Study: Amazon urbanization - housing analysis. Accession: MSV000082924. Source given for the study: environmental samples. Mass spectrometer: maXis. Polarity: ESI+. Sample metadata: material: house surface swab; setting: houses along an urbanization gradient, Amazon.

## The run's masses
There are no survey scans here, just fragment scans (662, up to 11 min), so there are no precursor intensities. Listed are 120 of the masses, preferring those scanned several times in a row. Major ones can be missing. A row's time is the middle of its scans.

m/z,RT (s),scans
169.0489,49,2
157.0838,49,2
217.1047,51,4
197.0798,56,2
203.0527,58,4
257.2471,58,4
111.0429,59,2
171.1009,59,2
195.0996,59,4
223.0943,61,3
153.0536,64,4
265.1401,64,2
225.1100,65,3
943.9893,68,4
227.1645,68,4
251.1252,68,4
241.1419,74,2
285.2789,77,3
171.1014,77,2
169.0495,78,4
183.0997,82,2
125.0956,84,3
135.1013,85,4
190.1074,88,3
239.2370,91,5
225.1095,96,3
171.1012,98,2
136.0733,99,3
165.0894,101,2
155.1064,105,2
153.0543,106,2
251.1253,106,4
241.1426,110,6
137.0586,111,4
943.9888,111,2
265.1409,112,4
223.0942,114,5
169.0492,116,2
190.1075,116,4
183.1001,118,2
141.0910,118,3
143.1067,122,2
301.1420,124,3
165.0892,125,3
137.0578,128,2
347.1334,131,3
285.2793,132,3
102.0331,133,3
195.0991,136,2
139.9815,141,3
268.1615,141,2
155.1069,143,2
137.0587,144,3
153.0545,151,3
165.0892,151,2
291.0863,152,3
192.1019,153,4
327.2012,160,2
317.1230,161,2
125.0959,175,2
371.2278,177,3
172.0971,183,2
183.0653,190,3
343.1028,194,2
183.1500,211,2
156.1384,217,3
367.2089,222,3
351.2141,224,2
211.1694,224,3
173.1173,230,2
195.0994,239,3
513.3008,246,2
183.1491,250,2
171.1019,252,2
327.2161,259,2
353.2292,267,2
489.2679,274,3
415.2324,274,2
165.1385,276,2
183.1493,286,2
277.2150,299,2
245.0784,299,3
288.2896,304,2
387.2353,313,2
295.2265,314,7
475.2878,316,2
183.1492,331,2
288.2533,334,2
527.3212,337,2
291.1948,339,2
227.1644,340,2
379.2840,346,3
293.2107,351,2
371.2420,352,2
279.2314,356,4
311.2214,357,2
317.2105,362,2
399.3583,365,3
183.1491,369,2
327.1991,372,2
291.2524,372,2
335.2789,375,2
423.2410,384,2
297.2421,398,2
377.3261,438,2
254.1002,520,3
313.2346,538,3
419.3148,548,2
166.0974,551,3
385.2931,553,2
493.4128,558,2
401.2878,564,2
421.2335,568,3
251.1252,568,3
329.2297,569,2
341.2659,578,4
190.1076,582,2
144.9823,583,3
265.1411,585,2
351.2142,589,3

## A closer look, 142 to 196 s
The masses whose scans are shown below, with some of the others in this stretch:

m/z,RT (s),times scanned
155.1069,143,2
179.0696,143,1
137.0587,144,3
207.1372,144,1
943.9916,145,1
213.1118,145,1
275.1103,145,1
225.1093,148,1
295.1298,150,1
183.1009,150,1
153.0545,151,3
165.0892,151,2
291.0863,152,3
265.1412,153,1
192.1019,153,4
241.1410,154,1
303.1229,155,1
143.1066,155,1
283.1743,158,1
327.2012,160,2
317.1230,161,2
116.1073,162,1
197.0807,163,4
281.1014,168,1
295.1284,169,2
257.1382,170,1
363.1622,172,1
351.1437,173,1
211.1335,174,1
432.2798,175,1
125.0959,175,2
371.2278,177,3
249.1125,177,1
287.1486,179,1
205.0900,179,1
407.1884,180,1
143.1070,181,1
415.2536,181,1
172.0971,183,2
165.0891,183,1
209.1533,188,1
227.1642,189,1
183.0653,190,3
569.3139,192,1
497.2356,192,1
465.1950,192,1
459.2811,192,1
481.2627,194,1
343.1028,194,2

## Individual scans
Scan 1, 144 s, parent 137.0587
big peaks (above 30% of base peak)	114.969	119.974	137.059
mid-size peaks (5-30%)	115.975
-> Best ion formula, uncertain: C8H9O2+. Possibly formed in the source.

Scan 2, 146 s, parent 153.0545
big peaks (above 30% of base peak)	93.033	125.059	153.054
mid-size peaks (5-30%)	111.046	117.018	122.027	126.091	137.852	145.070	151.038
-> The ion is C8H9O3+. Much of the strong signal is not assigned to this ion.

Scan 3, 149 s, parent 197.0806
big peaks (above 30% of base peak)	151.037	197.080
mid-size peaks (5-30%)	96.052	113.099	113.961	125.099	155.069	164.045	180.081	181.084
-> Best ion formula, uncertain: C10H13O4+. Much of the strong signal is not assigned to this ion.

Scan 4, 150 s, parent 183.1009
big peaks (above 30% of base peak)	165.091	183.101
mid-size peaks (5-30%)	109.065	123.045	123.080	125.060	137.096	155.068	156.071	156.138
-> The ion is C10H15O3+.

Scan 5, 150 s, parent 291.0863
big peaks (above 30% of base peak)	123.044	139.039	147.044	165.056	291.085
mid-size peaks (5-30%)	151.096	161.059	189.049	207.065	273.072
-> The ion is C15H15O6+.
Structure candidates for C15H14O6 [M+H]+, most likely first:
- epicatechin, Oc1cc(O)c2c(c1)OC(c1ccc(O)c(O)c1)C(O)C2, p=32%
- 2-(2,3-dihydroxyphenyl)-3,4-dihydro-2H-chromene-3,5,7-triol, Oc1cc(O)c2c(c1)OC(c1cccc(O)c1O)C(O)C2, p=6%
- 3`,4,4`,5,7-Pentahydroxyflavan, Oc1cc(O)c2c(c1)OC(c1ccc(O)c(O)c1)CC2O, p=4%
- not listed, p=58%
Peak assignments:
- 123.044 = C7H7O2+ loss of C8H8O4
- 139.039 = C7H7O3+ loss of C8H8O3
- 147.044 = C9H7O2+ loss of C6H8O4
- 161.059 = C10H9O2+ loss of C5H6O4
- 207.065 = C11H11O4+ loss of C4H4O2
- 291.085 = precursor

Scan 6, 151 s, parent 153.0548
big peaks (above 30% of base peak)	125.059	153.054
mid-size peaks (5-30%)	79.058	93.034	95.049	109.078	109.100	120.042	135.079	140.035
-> Best ion formula, uncertain: C8H9O3+.

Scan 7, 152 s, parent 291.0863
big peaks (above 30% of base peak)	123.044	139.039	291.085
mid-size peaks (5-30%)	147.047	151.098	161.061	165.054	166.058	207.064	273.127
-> [M+H]+ of C15H14O6; a weak lead is epicatechin, Oc1cc(O)c2c(c1)OC(c1ccc(O)c(O)c1)C(O)C2 or something close to it.
Structure candidates for C15H14O6 [M+H]+, most likely first:
- epicatechin, Oc1cc(O)c2c(c1)OC(c1ccc(O)c(O)c1)C(O)C2, p=32%
- 2-(2,3-dihydroxyphenyl)-3,4-dihydro-2H-chromene-3,5,7-triol, Oc1cc(O)c2c(c1)OC(c1cccc(O)c1O)C(O)C2, p=5%
- not listed, p=63%
Peak assignments:
- 123.044 = C7H7O2+ loss of C8H8O4
- 139.039 = C7H7O3+ loss of C8H8O3
- 161.061 = C10H9O2+ loss of C5H6O4
- 165.054 = C9H9O3+ loss of C6H6O3
- 207.064 = C11H11O4+ loss of C4H4O2
- 291.085 = precursor

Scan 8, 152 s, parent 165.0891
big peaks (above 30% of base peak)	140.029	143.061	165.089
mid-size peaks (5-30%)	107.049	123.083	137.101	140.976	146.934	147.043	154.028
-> The ion is C8H14NaO2+. This ion alone may not settle the call. Much of the strong signal is not assigned to this ion.

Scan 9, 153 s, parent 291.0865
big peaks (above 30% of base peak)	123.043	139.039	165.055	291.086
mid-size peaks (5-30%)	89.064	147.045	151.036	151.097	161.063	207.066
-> Likely epicatechin, Oc1cc(O)c2c(c1)OC(c1ccc(O)c(O)c1)C(O)C2 (C15H14O6, [M+H]+).
Structure candidates for C15H14O6 [M+H]+, most likely first:
- epicatechin, Oc1cc(O)c2c(c1)OC(c1ccc(O)c(O)c1)C(O)C2, p=78%
- not listed, p=22%
Peak assignments:
- 123.043 = C7H7O2+ loss of C8H8O4
- 139.039 = C7H7O3+ loss of C8H8O3
- 147.045 = C9H7O2+ loss of C6H8O4
- 165.055 = C9H9O3+ loss of C6H6O3
- 207.066 = C11H11O4+ loss of C4H4O2
- 291.086 = precursor

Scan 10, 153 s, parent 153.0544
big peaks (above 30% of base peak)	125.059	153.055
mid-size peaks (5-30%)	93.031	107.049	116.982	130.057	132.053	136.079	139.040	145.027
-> Best ion formula, uncertain: C8H9O3+. Much of the strong signal is not assigned to this ion.

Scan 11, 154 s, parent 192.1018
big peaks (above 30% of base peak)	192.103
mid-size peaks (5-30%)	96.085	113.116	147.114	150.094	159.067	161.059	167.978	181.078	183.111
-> Best ion formula, uncertain: C11H14NO2+.

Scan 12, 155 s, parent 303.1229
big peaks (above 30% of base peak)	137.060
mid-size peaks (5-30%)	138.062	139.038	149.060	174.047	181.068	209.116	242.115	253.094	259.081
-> Best ion formula, uncertain: C17H19O5+.
Peak assignments:
- 137.060 = C8H9O2+ loss of C9H10O3
- 139.038 = C7H7O3+ loss of C10H12O2
- 149.060 = C9H9O2+ loss of C8H10O3

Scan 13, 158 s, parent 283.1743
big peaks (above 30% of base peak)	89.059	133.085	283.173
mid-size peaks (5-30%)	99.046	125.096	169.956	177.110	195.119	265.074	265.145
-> Best ion formula, uncertain: C12H27O7+. A better scan would help confirm this. Much of the strong signal is not assigned to this ion.

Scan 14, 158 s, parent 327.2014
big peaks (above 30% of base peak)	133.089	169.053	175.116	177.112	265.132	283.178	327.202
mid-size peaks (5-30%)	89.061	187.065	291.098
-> Best ion formula, uncertain: C14H31O8+. Much of the strong signal is not assigned to this ion.

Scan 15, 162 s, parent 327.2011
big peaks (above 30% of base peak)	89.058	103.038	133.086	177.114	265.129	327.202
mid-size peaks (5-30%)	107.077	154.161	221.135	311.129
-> Best ion formula, uncertain: C14H31O8+. Much of the strong signal is not assigned to this ion.

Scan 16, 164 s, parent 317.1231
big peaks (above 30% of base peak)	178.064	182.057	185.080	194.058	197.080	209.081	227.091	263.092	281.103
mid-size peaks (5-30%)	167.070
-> C14H21O8+; most likely C14H20O8 as [M+H]+. No structure assigned.
Peak assignments:
- 167.070 = C9H11O3+ loss of C5H10O5
- 182.057 = C9H10O4+•
- 185.080 = C9H13O4+ loss of C5H8O4
- 194.058 = C10H10O4+•
- 197.080 = C10H13O4+ loss of C4H8O4
- 209.081 = C11H13O4+ loss of C3H8O4
- 227.091 = C11H15O5+ loss of C3H6O3
- 263.092 = C14H15O5+ loss of 3 H2O
- 281.103 = C14H17O6+ loss of 2 H2O

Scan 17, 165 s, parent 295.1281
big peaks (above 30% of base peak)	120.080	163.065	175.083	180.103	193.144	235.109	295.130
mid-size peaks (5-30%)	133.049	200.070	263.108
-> [M+H]+ of C14H18N2O5; probably Aspartame, COC(=O)C(Cc1ccccc1)NC(=O)C(N)CC(=O)O or a near isomer.
Structure candidates for C14H18N2O5 [M+H]+, most likely first:
- Aspartame, COC(=O)C(Cc1ccccc1)NC(=O)C(N)CC(=O)O, p=32%
- CC(NC(Cc1c[nH]c2ccc(O)cc12)C(=O)O)C(O)O, p=5%
- not listed, p=63%
Peak assignments:
- 120.080 = C8H10N+ loss of C6H9NO5
- 133.049 = C5H9O4+ loss of C9H10N2O
- 180.103 = C10H14NO2+ loss of C4H5NO3
- 193.144 = C12H19NO+•
- 200.070 = C12H10NO2+
- 235.109 = C12H15N2O3+ loss of C2H4O2
- 295.130 = precursor

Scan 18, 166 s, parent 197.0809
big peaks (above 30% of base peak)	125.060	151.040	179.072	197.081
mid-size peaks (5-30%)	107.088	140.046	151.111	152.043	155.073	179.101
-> The ion is C10H13O4+.
Structure candidates for C10H12O4 [M+H]+, most likely first:
- beta-Hydroxypropiovanillone, COc1cc(C(=O)CCO)ccc1O, p=13%
- not listed, p=87%
Peak assignments:
- 125.060 = C7H9O2+ loss of C3H4O2
- 140.046 = C7H8O3+•
- 151.040 = C8H7O3+ loss of C2H6O
- 197.081 = precursor

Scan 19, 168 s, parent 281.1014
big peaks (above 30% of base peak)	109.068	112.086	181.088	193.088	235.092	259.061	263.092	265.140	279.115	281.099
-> Best ion formula, uncertain: C14H17O6+. Much of the strong signal is not assigned to this ion.

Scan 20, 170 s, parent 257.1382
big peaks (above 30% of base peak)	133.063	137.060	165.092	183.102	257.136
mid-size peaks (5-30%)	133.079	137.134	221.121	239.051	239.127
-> Best ion formula, uncertain: C13H21O5+.

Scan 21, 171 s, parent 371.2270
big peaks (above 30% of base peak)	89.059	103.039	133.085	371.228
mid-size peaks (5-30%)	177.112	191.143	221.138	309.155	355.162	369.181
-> Best ion formula, uncertain: C16H35O9+.
Peak assignments:
- 89.059 = C4H9O2+
- 103.039 = C4H7O3+
- 133.085 = C6H13O3+
- 177.112 = C8H17O4+ loss of C8H18O5
- 191.143 = C13H19O+
- 221.138 = C10H21O5+ loss of C6H14O4
- 309.155 = C13H25O8+
- 371.228 = precursor

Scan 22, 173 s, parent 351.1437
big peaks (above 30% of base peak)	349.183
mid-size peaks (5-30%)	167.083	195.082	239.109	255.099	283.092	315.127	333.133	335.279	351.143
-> Best ion formula, uncertain: C18H23O7+. This spectrum alone may not be enough to confirm it. Much of the strong signal is not assigned to this ion.

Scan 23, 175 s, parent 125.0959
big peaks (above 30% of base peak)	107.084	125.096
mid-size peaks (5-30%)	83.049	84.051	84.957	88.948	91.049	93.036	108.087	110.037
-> Best ion formula, uncertain: C8H13O+.

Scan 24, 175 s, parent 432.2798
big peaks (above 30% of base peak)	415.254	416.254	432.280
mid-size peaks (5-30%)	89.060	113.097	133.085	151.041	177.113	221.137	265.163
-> Best ion formula, uncertain: C18H42NO10+. A better scan would help confirm this.

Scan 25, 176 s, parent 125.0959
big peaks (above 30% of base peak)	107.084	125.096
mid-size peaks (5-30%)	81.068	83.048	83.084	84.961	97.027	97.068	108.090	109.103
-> The ion is C8H13O+.

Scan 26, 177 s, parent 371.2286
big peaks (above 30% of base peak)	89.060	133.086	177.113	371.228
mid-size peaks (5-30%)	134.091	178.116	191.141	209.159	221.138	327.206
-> Likely Octaethylene glycol, OCCOCCOCCOCCOCCOCCOCCOCCO (C16H34O9, [M+H]+).
Structure candidates for C16H34O9 [M+H]+, most likely first:
- Octaethylene glycol, OCCOCCOCCOCCOCCOCCOCCOCCO, p=82%
- not listed, p=18%
Peak assignments:
- 89.060 = C4H9O2+
- 133.086 = C6H13O3+
- 177.113 = C8H17O4+ loss of C8H18O5
- 221.138 = C10H21O5+ loss of C6H14O4
- 371.228 = precursor

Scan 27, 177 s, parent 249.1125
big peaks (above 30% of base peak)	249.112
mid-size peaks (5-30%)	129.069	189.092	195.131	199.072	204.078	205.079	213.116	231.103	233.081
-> Best ion formula, uncertain: C14H17O4+.

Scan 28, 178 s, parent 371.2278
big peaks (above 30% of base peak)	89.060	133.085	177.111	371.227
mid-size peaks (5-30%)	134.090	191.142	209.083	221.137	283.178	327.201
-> The ion is C16H35O9+. Class: Organooxygen compounds. Possibly formed in the source.
Peak assignments:
- 89.060 = C4H9O2+
- 133.085 = C6H13O3+
- 177.111 = C8H17O4+ loss of C8H18O5
- 191.142 = C13H19O+
- 221.137 = C10H21O5+ loss of C6H14O4
- 327.201 = C14H31O8+ loss of C2H4O

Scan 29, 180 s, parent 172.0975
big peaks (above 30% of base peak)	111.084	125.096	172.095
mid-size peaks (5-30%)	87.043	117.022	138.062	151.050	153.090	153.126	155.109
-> Best ion formula, uncertain: C8H14NO3+. Much of the strong signal is not assigned to this ion.

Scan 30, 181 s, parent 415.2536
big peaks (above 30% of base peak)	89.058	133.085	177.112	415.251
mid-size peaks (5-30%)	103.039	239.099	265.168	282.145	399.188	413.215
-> Likely Nonaethylene glycol, OCCOCCOCCOCCOCCOCCOCCOCCOCCO (C18H38O10, [M+H]+).
Structure candidates for C18H38O10 [M+H]+, most likely first:
- Nonaethylene glycol, OCCOCCOCCOCCOCCOCCOCCOCCOCCO, p=82%
- OCCOCCOCCOCC(COCCO)COCCOCCOCCO, p=7%
- COCOCOCCCOCOCCCOCOCCCOCCOCCO, p=4%
- not listed, p=7%
Peak assignments:
- 103.039 = C4H7O3+
- 133.085 = C6H13O3+
- 177.112 = C8H17O4+
- 282.145 = C15H22O5+•
- 415.251 = precursor

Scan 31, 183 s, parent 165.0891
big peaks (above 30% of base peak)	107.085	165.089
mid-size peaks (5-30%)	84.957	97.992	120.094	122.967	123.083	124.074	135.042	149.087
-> Best ion formula, uncertain: C8H14NaO2+. This ion alone may not settle the call.

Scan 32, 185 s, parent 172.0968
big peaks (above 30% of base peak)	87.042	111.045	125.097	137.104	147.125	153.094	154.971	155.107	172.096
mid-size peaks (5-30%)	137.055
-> Best ion formula, uncertain: C8H14NO3+. Much of the strong signal is not assigned to this ion.

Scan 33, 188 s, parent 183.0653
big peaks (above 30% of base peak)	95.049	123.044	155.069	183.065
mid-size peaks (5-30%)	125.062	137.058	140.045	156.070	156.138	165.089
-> Tentatively Syringaldehyde, COc1cc(C=O)cc(OC)c1O (C9H10O4, [M+H]+). Class: Phenols.
Structure candidates for C9H10O4 [M+H]+, most likely first:
- Syringaldehyde, COc1cc(C=O)cc(OC)c1O, p=65%
- not listed, p=35%
Peak assignments:
- 95.049 = C6H7O+ loss of C3H4O3
- 123.044 = C7H7O2+ loss of C2H4O2
- 155.069 = C8H11O3+ loss of CO
- 183.065 = precursor

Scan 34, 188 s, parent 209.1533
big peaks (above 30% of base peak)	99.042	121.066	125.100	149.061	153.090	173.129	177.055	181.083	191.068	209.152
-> Best ion formula, uncertain: C13H21O2+. Much of the strong signal is not assigned to this ion.

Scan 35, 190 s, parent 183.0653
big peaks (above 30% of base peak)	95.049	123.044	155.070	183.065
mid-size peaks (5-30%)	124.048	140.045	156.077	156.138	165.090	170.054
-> The ion is C9H11O4+. A better scan would help confirm this.
Structure candidates for C9H10O4 [M+H]+, most likely first:
- Syringaldehyde, COc1cc(C=O)cc(OC)c1O, p=29%
- 2-hydroxy-4,6-dimethoxybenzaldehyde, COc1cc(O)c(C=O)c(OC)c1, p=8%
- 2-hydroxy-3,4-dimethoxybenzaldehyde, COc1ccc(C=O)c(O)c1OC, p=7%
- not listed, p=56%
Peak assignments:
- 95.049 = C6H7O+ loss of C3H4O3
- 123.044 = C7H7O2+ loss of C2H4O2
- 155.070 = C8H11O3+ loss of CO
- 183.065 = precursor

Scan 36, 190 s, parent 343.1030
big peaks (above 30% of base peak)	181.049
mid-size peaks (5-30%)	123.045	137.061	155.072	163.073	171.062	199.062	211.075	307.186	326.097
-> Best ion formula, uncertain: C15H19O9+.
Peak assignments:
- 123.045 = C7H7O2+
- 181.049 = C9H9O4+ loss of C6H10O5
- 211.075 = C14H11O2+

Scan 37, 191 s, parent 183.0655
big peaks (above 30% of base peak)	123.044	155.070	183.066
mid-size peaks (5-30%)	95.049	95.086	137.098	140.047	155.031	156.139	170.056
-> Tentatively Syringaldehyde, COc1cc(C=O)cc(OC)c1O (C9H10O4, [M+H]+).
Structure candidates for C9H10O4 [M+H]+, most likely first:
- Syringaldehyde, COc1cc(C=O)cc(OC)c1O, p=68%
- not listed, p=32%
Peak assignments:
- 95.049 = C6H7O+ loss of C3H4O3
- 95.086 = C7H11+ loss of C2O4
- 123.044 = C7H7O2+ loss of C2H4O2
- 140.047 = C7H8O3+•
- 155.070 = C8H11O3+ loss of CO
- 183.066 = precursor

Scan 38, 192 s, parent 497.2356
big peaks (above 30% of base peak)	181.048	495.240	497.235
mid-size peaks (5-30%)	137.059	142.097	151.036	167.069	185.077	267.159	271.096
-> The ion is C20H42KO11+. This ion alone may not settle the call.

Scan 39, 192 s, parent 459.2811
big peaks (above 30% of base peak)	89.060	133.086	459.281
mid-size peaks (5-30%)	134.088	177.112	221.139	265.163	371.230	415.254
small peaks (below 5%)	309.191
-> decaethylene glycol, OCCOCCOCCOCCOCCOCCOCCOCCOCCOCCO; C20H42O11, [M+H]+. No standard was run.
Structure candidates for C20H42O11 [M+H]+, most likely first:
- decaethylene glycol, OCCOCCOCCOCCOCCOCCOCCOCCOCCOCCO, p=95%
- not listed, p=5%
Peak assignments:
- 89.060 = C4H9O2+
- 133.086 = C6H13O3+
- 177.112 = C8H17O4+
- 221.139 = C10H21O5+
- 265.163 = C12H25O6+ loss of C8H18O5
- 309.191 = C14H29O7+ loss of C6H14O4
- 371.230 = C16H35O9+ loss of C4H8O2
- 415.254 = C18H39O10+ loss of C2H4O
- 459.281 = precursor

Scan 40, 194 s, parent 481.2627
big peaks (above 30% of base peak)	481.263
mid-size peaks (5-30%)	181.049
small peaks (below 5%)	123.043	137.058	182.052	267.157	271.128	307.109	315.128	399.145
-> Appears at about the same time as scan 39, and the two masses fit one molecule, C20H42O11, as [M+H]+ there and [M+Na]+ here. Likely decaethylene glycol, OCCOCCOCCOCCOCCOCCOCCOCCOCCOCCO (C20H42O11, [M+Na]+). This ion alone may not settle the call.
Peak assignments:
- 123.043 = C7H7O2+
- 181.049 = C9H9O4+
- 315.128 = C11H23O10+ loss of C9H19NaO
- 481.263 = precursor

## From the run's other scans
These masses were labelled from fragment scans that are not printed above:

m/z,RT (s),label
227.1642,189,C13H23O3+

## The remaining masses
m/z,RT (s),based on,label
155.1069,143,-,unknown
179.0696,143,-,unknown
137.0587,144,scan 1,tentatively C8H9O2+
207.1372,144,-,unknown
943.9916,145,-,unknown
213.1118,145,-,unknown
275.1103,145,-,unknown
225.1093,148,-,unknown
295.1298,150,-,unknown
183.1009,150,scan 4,probably C10H15O3+
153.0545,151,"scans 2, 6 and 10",probably C8H9O3+ (the spectrum may be mixed)
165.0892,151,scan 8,probably C8H14NaO2+ (the spectrum may be mixed)
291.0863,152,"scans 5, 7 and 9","likely epicatechin, C15H14O6 [M+H]+"
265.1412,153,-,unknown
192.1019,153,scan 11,tentatively C11H14NO2+
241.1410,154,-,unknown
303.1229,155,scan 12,tentatively C17H19O5+
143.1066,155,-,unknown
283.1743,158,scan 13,"tentatively C12H27O7+ (the spectrum may be mixed), in a PEG-type series, so probably a contaminant"
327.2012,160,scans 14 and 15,"tentatively C14H31O8+ (the spectrum may be mixed), in a PEG-type series, so probably a contaminant"
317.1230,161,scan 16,probably C14H20O8 [M+H]+
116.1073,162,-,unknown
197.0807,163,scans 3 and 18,tentatively C10H13O4+ (the spectrum may be mixed)
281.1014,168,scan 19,tentatively C14H17O6+ (the spectrum may be mixed)
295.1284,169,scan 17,"likely Aspartame or an isomer, C14H18N2O5 [M+H]+"
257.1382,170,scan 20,tentatively C13H21O5+
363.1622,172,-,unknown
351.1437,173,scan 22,tentatively C18H23O7+ (the spectrum may be mixed)
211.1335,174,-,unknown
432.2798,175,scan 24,tentatively C18H42NO10+
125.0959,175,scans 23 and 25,tentatively C8H13O+
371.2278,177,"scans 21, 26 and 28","likely Octaethylene glycol, C16H34O9 [M+H]+, usually a lab contaminant"
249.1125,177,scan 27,tentatively C14H17O4+
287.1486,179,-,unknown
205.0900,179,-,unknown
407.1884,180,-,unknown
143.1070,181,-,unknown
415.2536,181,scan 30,"likely Nonaethylene glycol, C18H38O10 [M+H]+, usually a lab contaminant"
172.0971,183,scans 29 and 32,tentatively C8H14NO3+ (the spectrum may be mixed)
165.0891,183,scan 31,tentatively C8H14NaO2+
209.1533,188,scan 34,tentatively C13H21O2+ (the spectrum may be mixed)
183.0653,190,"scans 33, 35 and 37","tentatively Syringaldehyde, C9H10O4 [M+H]+"
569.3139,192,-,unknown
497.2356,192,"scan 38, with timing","probably [M+K]+ of the molecule that gives 459.2811 (decaethylene glycol), usually a lab contaminant"
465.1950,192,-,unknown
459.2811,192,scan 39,"decaethylene glycol, C20H42O11 [M+H]+, usually a lab contaminant"
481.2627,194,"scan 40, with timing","probably [M+Na]+ of the molecule that gives 459.2811 (decaethylene glycol), usually a lab contaminant"
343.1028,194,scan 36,tentatively C15H19O9+

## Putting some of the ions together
- At 192 s, 3 masses probably come from one molecule, decaethylene glycol (C20H42O11), usually a lab contaminant: 459.2811 [M+H]+, 481.2627 [M+Na]+ and 497.2356 [M+K]+.